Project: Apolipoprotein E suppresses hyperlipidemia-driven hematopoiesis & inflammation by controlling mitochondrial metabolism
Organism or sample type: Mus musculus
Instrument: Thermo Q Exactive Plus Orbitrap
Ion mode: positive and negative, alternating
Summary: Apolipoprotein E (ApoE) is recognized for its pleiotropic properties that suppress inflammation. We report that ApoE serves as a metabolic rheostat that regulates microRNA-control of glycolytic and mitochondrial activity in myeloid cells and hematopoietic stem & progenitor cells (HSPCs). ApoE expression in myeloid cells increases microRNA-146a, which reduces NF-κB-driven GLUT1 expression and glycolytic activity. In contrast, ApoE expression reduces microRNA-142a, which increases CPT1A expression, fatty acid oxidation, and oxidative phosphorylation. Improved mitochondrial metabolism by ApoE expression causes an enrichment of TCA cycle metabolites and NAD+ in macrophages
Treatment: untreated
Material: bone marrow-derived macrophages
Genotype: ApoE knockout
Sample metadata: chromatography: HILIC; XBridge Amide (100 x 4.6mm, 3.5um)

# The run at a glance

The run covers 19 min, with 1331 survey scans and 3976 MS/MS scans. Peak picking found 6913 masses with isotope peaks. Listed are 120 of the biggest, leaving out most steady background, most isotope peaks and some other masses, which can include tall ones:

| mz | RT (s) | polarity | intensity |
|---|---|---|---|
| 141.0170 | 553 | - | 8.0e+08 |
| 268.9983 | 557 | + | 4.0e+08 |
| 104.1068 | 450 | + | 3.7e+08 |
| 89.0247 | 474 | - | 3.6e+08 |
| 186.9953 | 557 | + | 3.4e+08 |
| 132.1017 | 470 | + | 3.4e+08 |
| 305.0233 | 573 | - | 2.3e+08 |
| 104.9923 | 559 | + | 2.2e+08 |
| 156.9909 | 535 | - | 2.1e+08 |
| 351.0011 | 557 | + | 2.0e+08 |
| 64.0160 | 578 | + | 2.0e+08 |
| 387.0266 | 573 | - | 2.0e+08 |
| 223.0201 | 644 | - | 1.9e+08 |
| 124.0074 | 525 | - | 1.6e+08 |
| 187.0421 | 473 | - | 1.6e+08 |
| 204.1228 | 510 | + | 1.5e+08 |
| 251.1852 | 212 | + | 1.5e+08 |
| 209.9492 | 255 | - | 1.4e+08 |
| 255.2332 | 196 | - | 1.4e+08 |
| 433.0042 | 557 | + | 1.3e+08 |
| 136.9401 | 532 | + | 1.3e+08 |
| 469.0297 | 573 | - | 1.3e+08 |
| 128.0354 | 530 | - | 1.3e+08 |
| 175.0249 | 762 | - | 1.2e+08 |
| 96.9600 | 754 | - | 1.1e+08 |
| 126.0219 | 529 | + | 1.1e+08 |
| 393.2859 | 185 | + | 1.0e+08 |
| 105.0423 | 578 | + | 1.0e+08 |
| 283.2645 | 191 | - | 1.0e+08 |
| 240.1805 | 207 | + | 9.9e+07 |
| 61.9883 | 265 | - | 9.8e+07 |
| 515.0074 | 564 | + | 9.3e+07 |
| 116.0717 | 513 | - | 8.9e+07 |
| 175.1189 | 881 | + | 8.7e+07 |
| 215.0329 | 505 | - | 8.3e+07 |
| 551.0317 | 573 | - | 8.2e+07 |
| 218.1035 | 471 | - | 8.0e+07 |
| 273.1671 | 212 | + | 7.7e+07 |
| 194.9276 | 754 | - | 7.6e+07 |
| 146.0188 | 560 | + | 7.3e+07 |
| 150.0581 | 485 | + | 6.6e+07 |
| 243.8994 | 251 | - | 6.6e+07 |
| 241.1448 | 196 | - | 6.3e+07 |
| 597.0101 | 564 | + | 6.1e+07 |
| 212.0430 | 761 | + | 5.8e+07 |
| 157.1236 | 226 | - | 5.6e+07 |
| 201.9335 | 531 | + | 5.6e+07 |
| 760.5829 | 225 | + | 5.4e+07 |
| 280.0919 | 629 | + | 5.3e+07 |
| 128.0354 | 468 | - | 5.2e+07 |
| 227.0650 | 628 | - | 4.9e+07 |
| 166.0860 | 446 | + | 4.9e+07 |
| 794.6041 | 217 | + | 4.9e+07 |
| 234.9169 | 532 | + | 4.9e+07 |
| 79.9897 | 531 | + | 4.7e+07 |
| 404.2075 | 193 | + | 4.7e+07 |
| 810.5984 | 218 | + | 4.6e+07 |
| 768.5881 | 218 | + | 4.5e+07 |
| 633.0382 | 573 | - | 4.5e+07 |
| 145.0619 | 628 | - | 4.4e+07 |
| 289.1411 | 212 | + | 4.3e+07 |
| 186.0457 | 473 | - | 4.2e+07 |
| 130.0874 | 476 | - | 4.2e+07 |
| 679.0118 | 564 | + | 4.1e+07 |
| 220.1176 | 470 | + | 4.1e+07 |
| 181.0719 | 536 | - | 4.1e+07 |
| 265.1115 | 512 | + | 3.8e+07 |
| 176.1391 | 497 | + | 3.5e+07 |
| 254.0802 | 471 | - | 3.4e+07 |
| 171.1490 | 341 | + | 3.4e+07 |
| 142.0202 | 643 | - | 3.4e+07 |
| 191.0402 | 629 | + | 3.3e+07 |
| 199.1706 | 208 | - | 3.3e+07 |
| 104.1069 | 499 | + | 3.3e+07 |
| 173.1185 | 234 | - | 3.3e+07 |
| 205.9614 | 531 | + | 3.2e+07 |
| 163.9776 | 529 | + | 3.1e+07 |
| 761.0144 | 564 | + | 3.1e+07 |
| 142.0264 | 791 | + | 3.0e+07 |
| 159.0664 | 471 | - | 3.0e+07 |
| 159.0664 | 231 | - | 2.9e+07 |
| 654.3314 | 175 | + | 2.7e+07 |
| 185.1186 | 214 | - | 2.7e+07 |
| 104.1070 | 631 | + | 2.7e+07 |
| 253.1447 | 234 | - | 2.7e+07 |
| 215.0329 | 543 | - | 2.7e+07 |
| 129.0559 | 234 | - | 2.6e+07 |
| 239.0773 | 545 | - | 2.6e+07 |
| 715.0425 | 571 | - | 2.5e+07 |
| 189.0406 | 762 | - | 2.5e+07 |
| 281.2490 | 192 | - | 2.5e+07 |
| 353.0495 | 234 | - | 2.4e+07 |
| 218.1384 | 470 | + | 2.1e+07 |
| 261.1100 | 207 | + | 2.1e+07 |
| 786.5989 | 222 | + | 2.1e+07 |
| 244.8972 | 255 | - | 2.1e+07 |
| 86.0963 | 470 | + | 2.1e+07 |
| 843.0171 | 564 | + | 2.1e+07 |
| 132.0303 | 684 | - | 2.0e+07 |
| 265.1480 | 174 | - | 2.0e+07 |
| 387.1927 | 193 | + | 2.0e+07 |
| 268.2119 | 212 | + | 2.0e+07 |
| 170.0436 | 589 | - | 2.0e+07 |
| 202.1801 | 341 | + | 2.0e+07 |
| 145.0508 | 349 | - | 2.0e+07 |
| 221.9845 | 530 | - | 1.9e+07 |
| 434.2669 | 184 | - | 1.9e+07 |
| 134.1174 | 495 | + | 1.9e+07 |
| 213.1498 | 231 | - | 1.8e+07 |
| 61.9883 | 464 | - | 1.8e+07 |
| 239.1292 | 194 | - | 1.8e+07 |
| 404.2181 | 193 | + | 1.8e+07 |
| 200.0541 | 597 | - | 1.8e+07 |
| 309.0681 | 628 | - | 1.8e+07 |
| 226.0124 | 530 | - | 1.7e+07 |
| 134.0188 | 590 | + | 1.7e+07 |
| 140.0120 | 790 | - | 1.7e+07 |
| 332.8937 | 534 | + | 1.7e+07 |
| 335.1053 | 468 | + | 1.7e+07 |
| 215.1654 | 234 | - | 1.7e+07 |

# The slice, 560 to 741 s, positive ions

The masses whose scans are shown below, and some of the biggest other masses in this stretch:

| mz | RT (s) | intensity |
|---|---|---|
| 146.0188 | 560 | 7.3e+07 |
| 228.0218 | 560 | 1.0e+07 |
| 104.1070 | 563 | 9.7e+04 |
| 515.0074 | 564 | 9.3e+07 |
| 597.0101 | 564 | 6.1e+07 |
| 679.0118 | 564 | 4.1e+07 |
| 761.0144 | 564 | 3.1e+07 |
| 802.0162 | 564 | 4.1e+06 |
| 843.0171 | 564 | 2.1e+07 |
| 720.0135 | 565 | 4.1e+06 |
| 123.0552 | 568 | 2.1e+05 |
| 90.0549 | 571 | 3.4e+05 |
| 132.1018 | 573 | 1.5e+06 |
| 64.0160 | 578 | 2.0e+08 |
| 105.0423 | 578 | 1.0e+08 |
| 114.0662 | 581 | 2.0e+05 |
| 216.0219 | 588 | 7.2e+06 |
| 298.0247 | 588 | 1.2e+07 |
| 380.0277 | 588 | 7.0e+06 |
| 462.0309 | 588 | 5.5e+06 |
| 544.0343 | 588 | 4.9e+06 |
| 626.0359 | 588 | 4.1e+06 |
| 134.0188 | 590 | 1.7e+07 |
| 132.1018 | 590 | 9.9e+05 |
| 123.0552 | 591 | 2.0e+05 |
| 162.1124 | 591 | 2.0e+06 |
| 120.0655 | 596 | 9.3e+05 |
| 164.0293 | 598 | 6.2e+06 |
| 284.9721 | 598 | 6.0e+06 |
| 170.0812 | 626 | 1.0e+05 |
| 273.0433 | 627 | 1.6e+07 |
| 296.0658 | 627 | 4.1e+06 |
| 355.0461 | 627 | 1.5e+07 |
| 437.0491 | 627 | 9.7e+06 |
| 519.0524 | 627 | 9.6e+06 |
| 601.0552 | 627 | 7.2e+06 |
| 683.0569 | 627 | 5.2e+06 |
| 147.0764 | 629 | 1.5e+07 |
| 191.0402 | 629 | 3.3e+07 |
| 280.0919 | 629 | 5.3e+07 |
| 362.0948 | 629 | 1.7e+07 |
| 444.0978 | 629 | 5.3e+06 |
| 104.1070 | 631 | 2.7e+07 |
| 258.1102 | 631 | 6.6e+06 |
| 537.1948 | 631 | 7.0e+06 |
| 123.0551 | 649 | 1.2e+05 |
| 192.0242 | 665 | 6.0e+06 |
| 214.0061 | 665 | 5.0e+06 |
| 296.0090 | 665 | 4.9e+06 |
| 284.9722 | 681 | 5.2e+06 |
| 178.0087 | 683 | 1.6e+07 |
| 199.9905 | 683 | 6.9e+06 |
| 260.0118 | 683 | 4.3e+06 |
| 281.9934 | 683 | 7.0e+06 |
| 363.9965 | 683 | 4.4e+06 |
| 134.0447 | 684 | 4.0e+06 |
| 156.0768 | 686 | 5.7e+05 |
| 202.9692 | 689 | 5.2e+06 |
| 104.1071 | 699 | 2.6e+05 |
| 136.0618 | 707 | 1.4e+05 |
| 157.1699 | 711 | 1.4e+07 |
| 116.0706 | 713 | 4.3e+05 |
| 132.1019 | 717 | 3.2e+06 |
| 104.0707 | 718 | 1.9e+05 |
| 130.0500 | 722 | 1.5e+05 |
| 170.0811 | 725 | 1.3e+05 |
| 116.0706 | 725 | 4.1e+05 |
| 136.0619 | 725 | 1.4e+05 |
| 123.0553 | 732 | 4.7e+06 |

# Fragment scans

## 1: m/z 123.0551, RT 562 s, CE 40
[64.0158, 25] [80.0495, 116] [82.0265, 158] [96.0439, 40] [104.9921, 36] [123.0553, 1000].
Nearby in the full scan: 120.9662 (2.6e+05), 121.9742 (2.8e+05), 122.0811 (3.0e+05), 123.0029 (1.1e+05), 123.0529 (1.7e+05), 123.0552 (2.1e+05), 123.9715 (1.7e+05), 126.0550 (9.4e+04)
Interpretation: The ion is C6H7N2O+. The spectrum may be mixed.

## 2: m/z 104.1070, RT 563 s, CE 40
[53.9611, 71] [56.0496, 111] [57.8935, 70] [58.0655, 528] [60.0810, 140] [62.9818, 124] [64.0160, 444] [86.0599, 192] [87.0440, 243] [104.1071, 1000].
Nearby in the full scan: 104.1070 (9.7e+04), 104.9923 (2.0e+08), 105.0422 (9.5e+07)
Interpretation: Tentatively Choline, C[N+](C)(C)CCO (C5H14NO, [M]+). The spectrum may be mixed.

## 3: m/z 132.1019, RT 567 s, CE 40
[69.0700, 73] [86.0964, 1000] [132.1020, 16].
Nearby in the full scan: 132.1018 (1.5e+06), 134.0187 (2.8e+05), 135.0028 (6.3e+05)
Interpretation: Tentatively Isoleucine, CCC(C)C(N)C(=O)O or a related isomer (C6H13NO2, [M+H]+). (p = 0.53). Likely class: Carboxylic acids and derivatives.
Structure candidates for C6H13NO2 [M+H]+, most likely first: 0.32 Isoleucine, CCC(C)C(N)C(=O)O | 0.09 Leucine, CC(C)CC(N)C(=O)O | 0.03 Norleucine, CCCCC(N)C(=O)O | 0.56 other
Fragment ions: m/z 132.1020 precursor | m/z 86.0964 C5H12N+ loss of CH2O2 | m/z 69.0700 C5H9+ loss of CH5NO2

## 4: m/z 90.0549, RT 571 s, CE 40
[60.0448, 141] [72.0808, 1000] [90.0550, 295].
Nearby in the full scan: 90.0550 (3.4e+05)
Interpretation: Likely formula C3H7NO2 ([M+H]+, ion C3H8NO2+).

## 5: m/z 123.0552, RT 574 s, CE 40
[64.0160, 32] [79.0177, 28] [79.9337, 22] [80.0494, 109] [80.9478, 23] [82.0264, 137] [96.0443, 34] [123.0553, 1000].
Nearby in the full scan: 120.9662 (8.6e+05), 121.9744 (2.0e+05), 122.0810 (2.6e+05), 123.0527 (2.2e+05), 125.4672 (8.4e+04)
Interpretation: The ion is C6H7N2O+.

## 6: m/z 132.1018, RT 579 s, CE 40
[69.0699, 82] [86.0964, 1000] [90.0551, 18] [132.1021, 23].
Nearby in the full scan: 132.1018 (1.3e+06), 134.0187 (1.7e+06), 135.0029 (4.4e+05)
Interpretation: Tentatively Leucine, CC(C)CC(N)C(=O)O or a related isomer (C6H13NO2, [M+H]+). (p = 0.55). Likely class: Carboxylic acids and derivatives.
Structure candidates for C6H13NO2 [M+H]+, most likely first: 0.27 Leucine, CC(C)CC(N)C(=O)O | 0.10 Isoleucine, CCC(C)C(N)C(=O)O | 0.63 other
Fragment ions: m/z 132.1021 precursor | m/z 86.0964 C5H12N+ loss of CH2O2 | m/z 69.0699 C5H9+ loss of CH5NO2

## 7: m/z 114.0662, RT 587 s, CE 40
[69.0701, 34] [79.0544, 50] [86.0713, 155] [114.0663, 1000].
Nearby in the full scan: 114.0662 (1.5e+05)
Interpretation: Likely formula C4H7N3O ([M+H]+, ion C4H8N3O+). (p = 0.87).
Structure candidates for C4H7N3O [M+H]+, most likely first: 0.30 Creatinine, CN1CC(=O)NC1=N | 0.70 other
Fragment ions: m/z 114.0663 precursor | m/z 86.0713 C3H8N3+ loss of CO

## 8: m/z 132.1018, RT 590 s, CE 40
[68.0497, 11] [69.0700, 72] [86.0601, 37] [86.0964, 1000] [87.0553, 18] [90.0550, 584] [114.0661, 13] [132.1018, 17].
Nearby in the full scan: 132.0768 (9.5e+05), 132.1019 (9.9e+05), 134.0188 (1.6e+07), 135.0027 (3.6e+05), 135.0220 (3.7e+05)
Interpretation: Likely formula C6H13NO2 ([M+H]+, ion C6H14NO2+). (p = 0.98). Likely class: Carboxylic acids and derivatives.
Structure candidates for C6H13NO2 [M+H]+, most likely first: 0.28 Leucine, CC(C)CC(N)C(=O)O | 0.06 Isoleucine, CCC(C)C(N)C(=O)O | 0.66 other
Fragment ions: m/z 132.1018 precursor | m/z 90.0550 C3H8NO2+ loss of C3H6 | m/z 86.0964 C5H12N+ loss of CH2O2 | m/z 69.0700 C5H9+ loss of CH5NO2

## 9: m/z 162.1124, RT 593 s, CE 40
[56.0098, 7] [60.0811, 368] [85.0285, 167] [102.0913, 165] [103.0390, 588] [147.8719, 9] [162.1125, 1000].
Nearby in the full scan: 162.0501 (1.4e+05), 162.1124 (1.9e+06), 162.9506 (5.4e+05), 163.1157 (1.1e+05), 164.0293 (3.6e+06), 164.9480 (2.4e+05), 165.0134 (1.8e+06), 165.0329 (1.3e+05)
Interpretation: The ion is C7H16NO3+. (p = 1.00).
Fragment ions: m/z 162.1125 precursor | m/z 103.0390 C4H7O3+ loss of C3H9N | m/z 102.0913 C5H12NO+ loss of C2H4O2 | m/z 85.0285 C4H5O2+ | m/z 60.0811 C3H10N+ loss of C4H6O3

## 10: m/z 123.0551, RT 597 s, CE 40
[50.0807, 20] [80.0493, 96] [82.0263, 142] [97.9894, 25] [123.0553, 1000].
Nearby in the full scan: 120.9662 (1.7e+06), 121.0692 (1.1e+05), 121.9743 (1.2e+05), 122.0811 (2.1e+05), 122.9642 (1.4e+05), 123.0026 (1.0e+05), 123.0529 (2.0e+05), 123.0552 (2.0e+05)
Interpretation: Ion formula probably C6H7N2O+. The spectrum may be mixed.

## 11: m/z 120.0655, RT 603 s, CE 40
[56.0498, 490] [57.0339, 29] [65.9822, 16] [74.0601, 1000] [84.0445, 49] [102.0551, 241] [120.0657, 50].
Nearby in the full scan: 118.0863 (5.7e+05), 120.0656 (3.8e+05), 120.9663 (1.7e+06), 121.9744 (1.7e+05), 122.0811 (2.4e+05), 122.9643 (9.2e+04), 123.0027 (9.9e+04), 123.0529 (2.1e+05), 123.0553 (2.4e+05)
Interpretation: Likely formula C4H9NO3 ([M+H]+, ion C4H10NO3+). (p = 1.00). Likely class: Carboxylic acids and derivatives.
Fragment ions: m/z 120.0657 precursor | m/z 102.0551 C4H8NO2+ loss of H2O | m/z 84.0445 C4H6NO+ loss of 2 H2O | m/z 74.0601 C3H8NO+ loss of CH2O2 | m/z 56.0498 C3H6N+ loss of CH2O2 + H2O

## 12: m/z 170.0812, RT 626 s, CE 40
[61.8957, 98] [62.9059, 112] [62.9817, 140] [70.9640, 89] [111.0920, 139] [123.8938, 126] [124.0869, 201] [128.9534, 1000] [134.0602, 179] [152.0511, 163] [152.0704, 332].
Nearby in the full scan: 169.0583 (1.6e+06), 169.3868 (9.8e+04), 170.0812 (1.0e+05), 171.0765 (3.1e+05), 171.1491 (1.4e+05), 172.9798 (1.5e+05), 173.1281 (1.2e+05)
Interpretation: Ion formula probably C8H12NO3+. The call may need more than this one scan. Some main peaks are unassigned, so the spectrum may be mixed.

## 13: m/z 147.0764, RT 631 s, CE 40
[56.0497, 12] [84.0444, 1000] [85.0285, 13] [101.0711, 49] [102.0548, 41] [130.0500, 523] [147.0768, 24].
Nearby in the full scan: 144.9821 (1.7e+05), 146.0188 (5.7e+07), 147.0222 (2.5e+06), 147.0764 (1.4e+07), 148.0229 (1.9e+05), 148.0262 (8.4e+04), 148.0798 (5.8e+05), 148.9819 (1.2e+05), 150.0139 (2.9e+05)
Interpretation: C5H10N2O3, seen as [M+H]+. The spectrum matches Glutamine, N=C(O)CCC(N)C(=O)O (MSI level 2). Compound class: Organic acids and derivatives / Carboxylic acids and derivatives.
Fragment ions: m/z 147.0768 precursor | m/z 130.0500 C5H8NO3+ loss of NH3 | m/z 102.0548 C4H8NO2+ loss of CH3NO | m/z 101.0711 C4H9N2O+ loss of CH2O2 | m/z 85.0285 C4H5O2+ loss of CH6N2O | m/z 84.0444 C4H6NO+ loss of CH5NO2 | m/z 56.0497 C3H6N+ loss of C2H5NO3

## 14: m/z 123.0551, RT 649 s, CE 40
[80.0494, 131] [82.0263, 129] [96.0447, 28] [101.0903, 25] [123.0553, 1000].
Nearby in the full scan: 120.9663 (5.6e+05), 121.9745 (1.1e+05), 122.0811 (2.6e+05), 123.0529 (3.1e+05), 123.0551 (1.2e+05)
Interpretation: The ion is C6H7N2O+. (p = 1.00).
Fragment ions: m/z 123.0553 precursor | m/z 96.0447 C5H6NO+ loss of HCN | m/z 80.0494 C5H6N+ loss of HNCO

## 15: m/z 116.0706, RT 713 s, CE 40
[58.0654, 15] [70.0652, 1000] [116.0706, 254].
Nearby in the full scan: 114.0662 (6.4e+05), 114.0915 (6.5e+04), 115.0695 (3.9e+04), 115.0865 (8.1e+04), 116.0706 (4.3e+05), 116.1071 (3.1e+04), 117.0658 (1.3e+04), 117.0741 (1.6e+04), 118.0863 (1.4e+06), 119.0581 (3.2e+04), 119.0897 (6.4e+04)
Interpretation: Tentatively Proline, O=C(O)C1CCCN1 (C5H9NO2, [M+H]+). (p = 0.52). Likely class: Carboxylic acids and derivatives.
Structure candidates for C5H9NO2 [M+H]+, most likely first: 0.52 Proline, O=C(O)C1CCCN1 | 0.48 other
Fragment ions: m/z 116.0706 precursor | m/z 70.0652 C4H8N+ loss of CH2O2

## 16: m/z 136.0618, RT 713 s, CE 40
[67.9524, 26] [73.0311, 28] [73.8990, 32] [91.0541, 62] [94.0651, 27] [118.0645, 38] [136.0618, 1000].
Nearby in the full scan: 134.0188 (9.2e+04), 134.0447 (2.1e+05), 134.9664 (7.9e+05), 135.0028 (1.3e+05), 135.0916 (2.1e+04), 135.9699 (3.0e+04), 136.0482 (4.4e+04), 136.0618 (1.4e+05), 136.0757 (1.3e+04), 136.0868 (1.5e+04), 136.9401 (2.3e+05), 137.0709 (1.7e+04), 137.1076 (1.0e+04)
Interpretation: Ion formula probably C5H6N5+. May be an in-source fragment.

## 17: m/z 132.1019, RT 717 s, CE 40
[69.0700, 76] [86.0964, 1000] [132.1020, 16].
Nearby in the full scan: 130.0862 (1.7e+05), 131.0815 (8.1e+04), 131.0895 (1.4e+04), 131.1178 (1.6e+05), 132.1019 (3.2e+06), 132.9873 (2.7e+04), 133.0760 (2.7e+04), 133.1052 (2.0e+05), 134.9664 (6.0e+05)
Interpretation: Tentatively Isoleucine, CCC(C)C(N)C(=O)O or a related isomer (C6H13NO2, [M+H]+). (p = 0.53).
Structure candidates for C6H13NO2 [M+H]+, most likely first: 0.26 Isoleucine, CCC(C)C(N)C(=O)O | 0.09 Leucine, CC(C)CC(N)C(=O)O | 0.03 Norleucine, CCCCC(N)C(=O)O | 0.62 other
Fragment ions: m/z 132.1020 precursor | m/z 86.0964 C5H12N+ loss of CH2O2 | m/z 69.0700 C5H9+ loss of CH5NO2

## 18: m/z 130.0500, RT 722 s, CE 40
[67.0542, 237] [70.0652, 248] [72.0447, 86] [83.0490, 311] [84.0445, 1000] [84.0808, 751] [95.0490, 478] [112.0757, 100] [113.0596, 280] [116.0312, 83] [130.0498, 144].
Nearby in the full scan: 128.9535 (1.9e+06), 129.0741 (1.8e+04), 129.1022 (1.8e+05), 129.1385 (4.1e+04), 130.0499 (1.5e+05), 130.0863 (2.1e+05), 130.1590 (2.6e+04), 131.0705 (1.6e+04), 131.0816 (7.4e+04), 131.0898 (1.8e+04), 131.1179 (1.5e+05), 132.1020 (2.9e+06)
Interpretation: The ion is C5H8NO3+. A better scan would help confirm this. The spectrum may be mixed.

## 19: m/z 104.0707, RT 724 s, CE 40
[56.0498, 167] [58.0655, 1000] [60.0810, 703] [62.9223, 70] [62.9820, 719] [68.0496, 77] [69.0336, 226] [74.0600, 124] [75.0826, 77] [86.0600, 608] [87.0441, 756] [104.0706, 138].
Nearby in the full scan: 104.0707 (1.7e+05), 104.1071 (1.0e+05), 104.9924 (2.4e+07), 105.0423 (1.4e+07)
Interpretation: Likely formula C4H9NO2 ([M+H]+, ion C4H10NO2+). (p = 0.87).
Fragment ions: m/z 104.0706 precursor | m/z 87.0441 C4H7O2+ loss of NH3 | m/z 86.0600 C4H8NO+ loss of H2O | m/z 74.0600 C3H8NO+ loss of CH2O | m/z 69.0336 C4H5O+ loss of H2O + NH3 | m/z 68.0496 C4H6N+ loss of 2 H2O | m/z 60.0810 C3H10N+ loss of CO2 | m/z 58.0655 C3H8N+ loss of CH2O2 | m/z 56.0498 C3H6N+ loss of CH4O2

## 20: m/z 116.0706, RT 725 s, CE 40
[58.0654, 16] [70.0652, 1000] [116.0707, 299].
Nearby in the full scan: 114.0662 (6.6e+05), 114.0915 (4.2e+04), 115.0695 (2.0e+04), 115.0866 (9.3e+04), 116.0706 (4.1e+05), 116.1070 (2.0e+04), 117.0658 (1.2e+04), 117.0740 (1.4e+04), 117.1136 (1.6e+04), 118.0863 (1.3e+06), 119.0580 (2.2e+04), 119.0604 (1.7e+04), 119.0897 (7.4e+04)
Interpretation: Tentatively Proline, O=C(O)C1CCCN1 (C5H9NO2, [M+H]+). (p = 0.52). Likely class: Carboxylic acids and derivatives.
Structure candidates for C5H9NO2 [M+H]+, most likely first: 0.52 Proline, O=C(O)C1CCCN1 | 0.48 other
Fragment ions: m/z 116.0707 precursor | m/z 70.0652 C4H8N+ loss of CH2O2

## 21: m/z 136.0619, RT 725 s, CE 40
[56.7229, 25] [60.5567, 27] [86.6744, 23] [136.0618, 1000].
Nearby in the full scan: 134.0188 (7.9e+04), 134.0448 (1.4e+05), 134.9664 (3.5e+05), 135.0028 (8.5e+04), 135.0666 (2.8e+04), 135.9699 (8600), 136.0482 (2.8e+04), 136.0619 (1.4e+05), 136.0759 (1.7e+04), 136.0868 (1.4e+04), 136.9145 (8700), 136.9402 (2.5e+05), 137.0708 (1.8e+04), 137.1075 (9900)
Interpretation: Ion formula probably C5H6N5+. A better scan would help confirm this.

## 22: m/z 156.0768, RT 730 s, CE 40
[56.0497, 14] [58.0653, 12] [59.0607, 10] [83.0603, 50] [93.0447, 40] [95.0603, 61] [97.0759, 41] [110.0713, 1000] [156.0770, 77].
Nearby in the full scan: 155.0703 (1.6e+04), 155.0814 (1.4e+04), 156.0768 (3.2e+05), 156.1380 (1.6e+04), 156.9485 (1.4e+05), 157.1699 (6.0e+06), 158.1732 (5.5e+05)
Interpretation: [M+H]+ of C6H9N3O2, probably histidine, NC(Cc1c[nH]cn1)C(=O)O. (p = 0.75). Likely class: Carboxylic acids and derivatives.
Structure candidates for C6H9N3O2 [M+H]+, most likely first: 0.75 histidine, NC(Cc1c[nH]cn1)C(=O)O | 0.25 other
Fragment ions: m/z 156.0770 precursor | m/z 110.0713 C5H8N3+ histidine immonium | m/z 97.0759 C5H9N2+ loss of CHNO2 | m/z 95.0603 C5H7N2+ loss of CH3NO2 | m/z 93.0447 C5H5N2+ loss of CH5NO2 | m/z 83.0603 C4H7N2+ from *Cc1c[nH]cn1

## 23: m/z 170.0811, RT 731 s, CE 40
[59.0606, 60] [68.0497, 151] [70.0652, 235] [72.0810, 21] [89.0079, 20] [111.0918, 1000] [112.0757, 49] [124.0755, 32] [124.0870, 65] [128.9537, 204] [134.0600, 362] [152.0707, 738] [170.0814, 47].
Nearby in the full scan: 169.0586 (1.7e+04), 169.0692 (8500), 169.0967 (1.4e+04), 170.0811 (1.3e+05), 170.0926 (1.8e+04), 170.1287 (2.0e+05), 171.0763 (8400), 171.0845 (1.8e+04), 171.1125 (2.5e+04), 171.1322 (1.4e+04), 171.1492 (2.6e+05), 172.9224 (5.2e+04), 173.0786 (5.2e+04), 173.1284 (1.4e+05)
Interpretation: The ion is C8H12NO3+. (p = 1.00) Likely class: Pyridines and derivatives. The spectrum may be mixed.
Fragment ions: m/z 170.0814 precursor | m/z 152.0707 C8H10NO2+ loss of H2O | m/z 134.0600 C8H8NO+ loss of 2 H2O | m/z 112.0757 C6H10NO+ loss of C2H2O2 | m/z 70.0652 C4H8N+ loss of C4H4O3 | m/z 68.0497 C4H6N+ loss of C4H6O3

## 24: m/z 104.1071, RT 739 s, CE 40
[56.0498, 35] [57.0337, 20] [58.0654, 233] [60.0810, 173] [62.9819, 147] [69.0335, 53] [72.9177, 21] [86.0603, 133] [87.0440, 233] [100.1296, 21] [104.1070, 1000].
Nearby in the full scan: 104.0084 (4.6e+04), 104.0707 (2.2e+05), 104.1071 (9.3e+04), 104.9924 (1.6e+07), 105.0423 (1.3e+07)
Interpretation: The ion is C5H14NO+. The spectrum may be mixed.

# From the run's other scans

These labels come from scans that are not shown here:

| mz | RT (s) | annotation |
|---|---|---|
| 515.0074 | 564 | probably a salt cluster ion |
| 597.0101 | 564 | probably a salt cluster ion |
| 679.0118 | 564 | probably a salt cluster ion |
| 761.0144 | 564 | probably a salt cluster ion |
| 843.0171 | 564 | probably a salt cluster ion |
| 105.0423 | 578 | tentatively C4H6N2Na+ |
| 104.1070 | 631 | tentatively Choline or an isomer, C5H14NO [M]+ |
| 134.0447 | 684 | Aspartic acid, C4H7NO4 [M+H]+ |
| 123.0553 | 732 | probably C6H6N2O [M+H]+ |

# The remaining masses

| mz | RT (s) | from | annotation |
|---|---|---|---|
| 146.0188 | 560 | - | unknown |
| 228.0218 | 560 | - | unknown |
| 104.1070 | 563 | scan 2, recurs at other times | tentatively Choline, C5H14NO [M]+ (the spectrum may be mixed) (perhaps background, or a peak's tail) |
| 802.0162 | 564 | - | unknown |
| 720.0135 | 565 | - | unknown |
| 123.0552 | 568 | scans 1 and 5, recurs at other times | probably C6H7N2O+ (the spectrum may be mixed) (perhaps background, or a peak's tail) |
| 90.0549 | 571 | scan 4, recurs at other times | probably C3H7NO2 [M+H]+ (perhaps background, or a peak's tail) |
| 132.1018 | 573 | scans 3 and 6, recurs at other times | tentatively Isoleucine or an isomer, C6H13NO2 [M+H]+ (perhaps background, or a peak's tail) |
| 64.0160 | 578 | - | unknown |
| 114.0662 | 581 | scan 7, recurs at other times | probably C4H7N3O [M+H]+ (perhaps background, or a peak's tail) |
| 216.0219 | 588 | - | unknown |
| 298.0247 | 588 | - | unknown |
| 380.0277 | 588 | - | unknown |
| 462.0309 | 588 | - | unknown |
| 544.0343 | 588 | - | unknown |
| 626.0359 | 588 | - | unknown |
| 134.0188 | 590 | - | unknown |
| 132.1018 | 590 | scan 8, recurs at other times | probably C6H13NO2 [M+H]+ (perhaps background, or a peak's tail) |
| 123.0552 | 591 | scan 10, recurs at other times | tentatively C6H7N2O+ (the spectrum may be mixed) (perhaps background, or a peak's tail) |
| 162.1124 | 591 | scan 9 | C7H16NO3+ |
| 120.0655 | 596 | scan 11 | probably C4H9NO3 [M+H]+ |
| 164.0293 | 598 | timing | probably [M+2Na-H]+ of the molecule that gives 120.0655 (C4H9NO3) |
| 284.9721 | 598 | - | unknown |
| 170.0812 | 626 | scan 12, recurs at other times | tentatively C8H12NO3+ (the spectrum may be mixed) (perhaps background, or a peak's tail) |
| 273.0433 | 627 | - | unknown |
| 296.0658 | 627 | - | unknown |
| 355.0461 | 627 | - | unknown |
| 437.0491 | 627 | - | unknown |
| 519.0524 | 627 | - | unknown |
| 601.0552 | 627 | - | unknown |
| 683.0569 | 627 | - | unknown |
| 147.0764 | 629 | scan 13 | putatively Glutamine, C5H10N2O3 [M+H]+ |
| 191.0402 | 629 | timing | probably [M+2Na-H]+ of the molecule that gives 147.0764 (putatively Glutamine) |
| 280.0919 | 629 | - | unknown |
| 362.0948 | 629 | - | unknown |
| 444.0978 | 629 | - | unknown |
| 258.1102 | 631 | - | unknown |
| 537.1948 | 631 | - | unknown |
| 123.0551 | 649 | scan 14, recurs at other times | C6H7N2O+ (perhaps background, or a peak's tail) |
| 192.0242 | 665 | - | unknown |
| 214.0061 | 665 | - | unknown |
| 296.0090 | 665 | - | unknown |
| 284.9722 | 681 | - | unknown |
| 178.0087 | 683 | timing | probably [M+2Na-H]+ of the molecule that gives 134.0447 (Aspartic acid) |
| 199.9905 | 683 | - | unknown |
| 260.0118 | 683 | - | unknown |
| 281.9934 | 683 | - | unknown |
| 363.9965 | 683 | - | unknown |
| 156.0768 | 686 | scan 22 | likely histidine, C6H9N3O2 [M+H]+ |
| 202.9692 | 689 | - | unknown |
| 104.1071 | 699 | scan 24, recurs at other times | probably C5H14NO+ (the spectrum may be mixed) (perhaps background, or a peak's tail) |
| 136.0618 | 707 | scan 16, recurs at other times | tentatively C5H6N5+ (perhaps background, or a peak's tail) |
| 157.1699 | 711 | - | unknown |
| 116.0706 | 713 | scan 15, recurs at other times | tentatively Proline, C5H9NO2 [M+H]+ (perhaps background, or a peak's tail) |
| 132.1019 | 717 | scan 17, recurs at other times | tentatively Isoleucine or an isomer, C6H13NO2 [M+H]+ (perhaps background, or a peak's tail) |
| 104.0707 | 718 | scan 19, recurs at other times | probably C4H9NO2 [M+H]+ (perhaps background, or a peak's tail) |
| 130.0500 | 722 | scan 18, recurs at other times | probably C5H8NO3+ (the spectrum may be mixed) (perhaps background, or a peak's tail) |
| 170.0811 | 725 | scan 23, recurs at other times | C8H12NO3+ (the spectrum may be mixed) (perhaps background, or a peak's tail) |
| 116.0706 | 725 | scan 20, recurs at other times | tentatively Proline, C5H9NO2 [M+H]+ (perhaps background, or a peak's tail) |
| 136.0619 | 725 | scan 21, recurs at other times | tentatively C5H6N5+ (perhaps background, or a peak's tail) |

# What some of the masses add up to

- At 596 s, 2 masses probably come from one molecule, C4H9NO3: 120.0655 [M+H]+ and 164.0293 [M+2Na-H]+.
- At 629 s, 2 masses probably come from one molecule, putatively Glutamine (C5H10N2O3): 147.0764 [M+H]+ and 191.0402 [M+2Na-H]+.
- At 684 s, 2 masses probably come from one molecule, Aspartic acid (C4H7NO4): 134.0447 [M+H]+ and 178.0087 [M+2Na-H]+.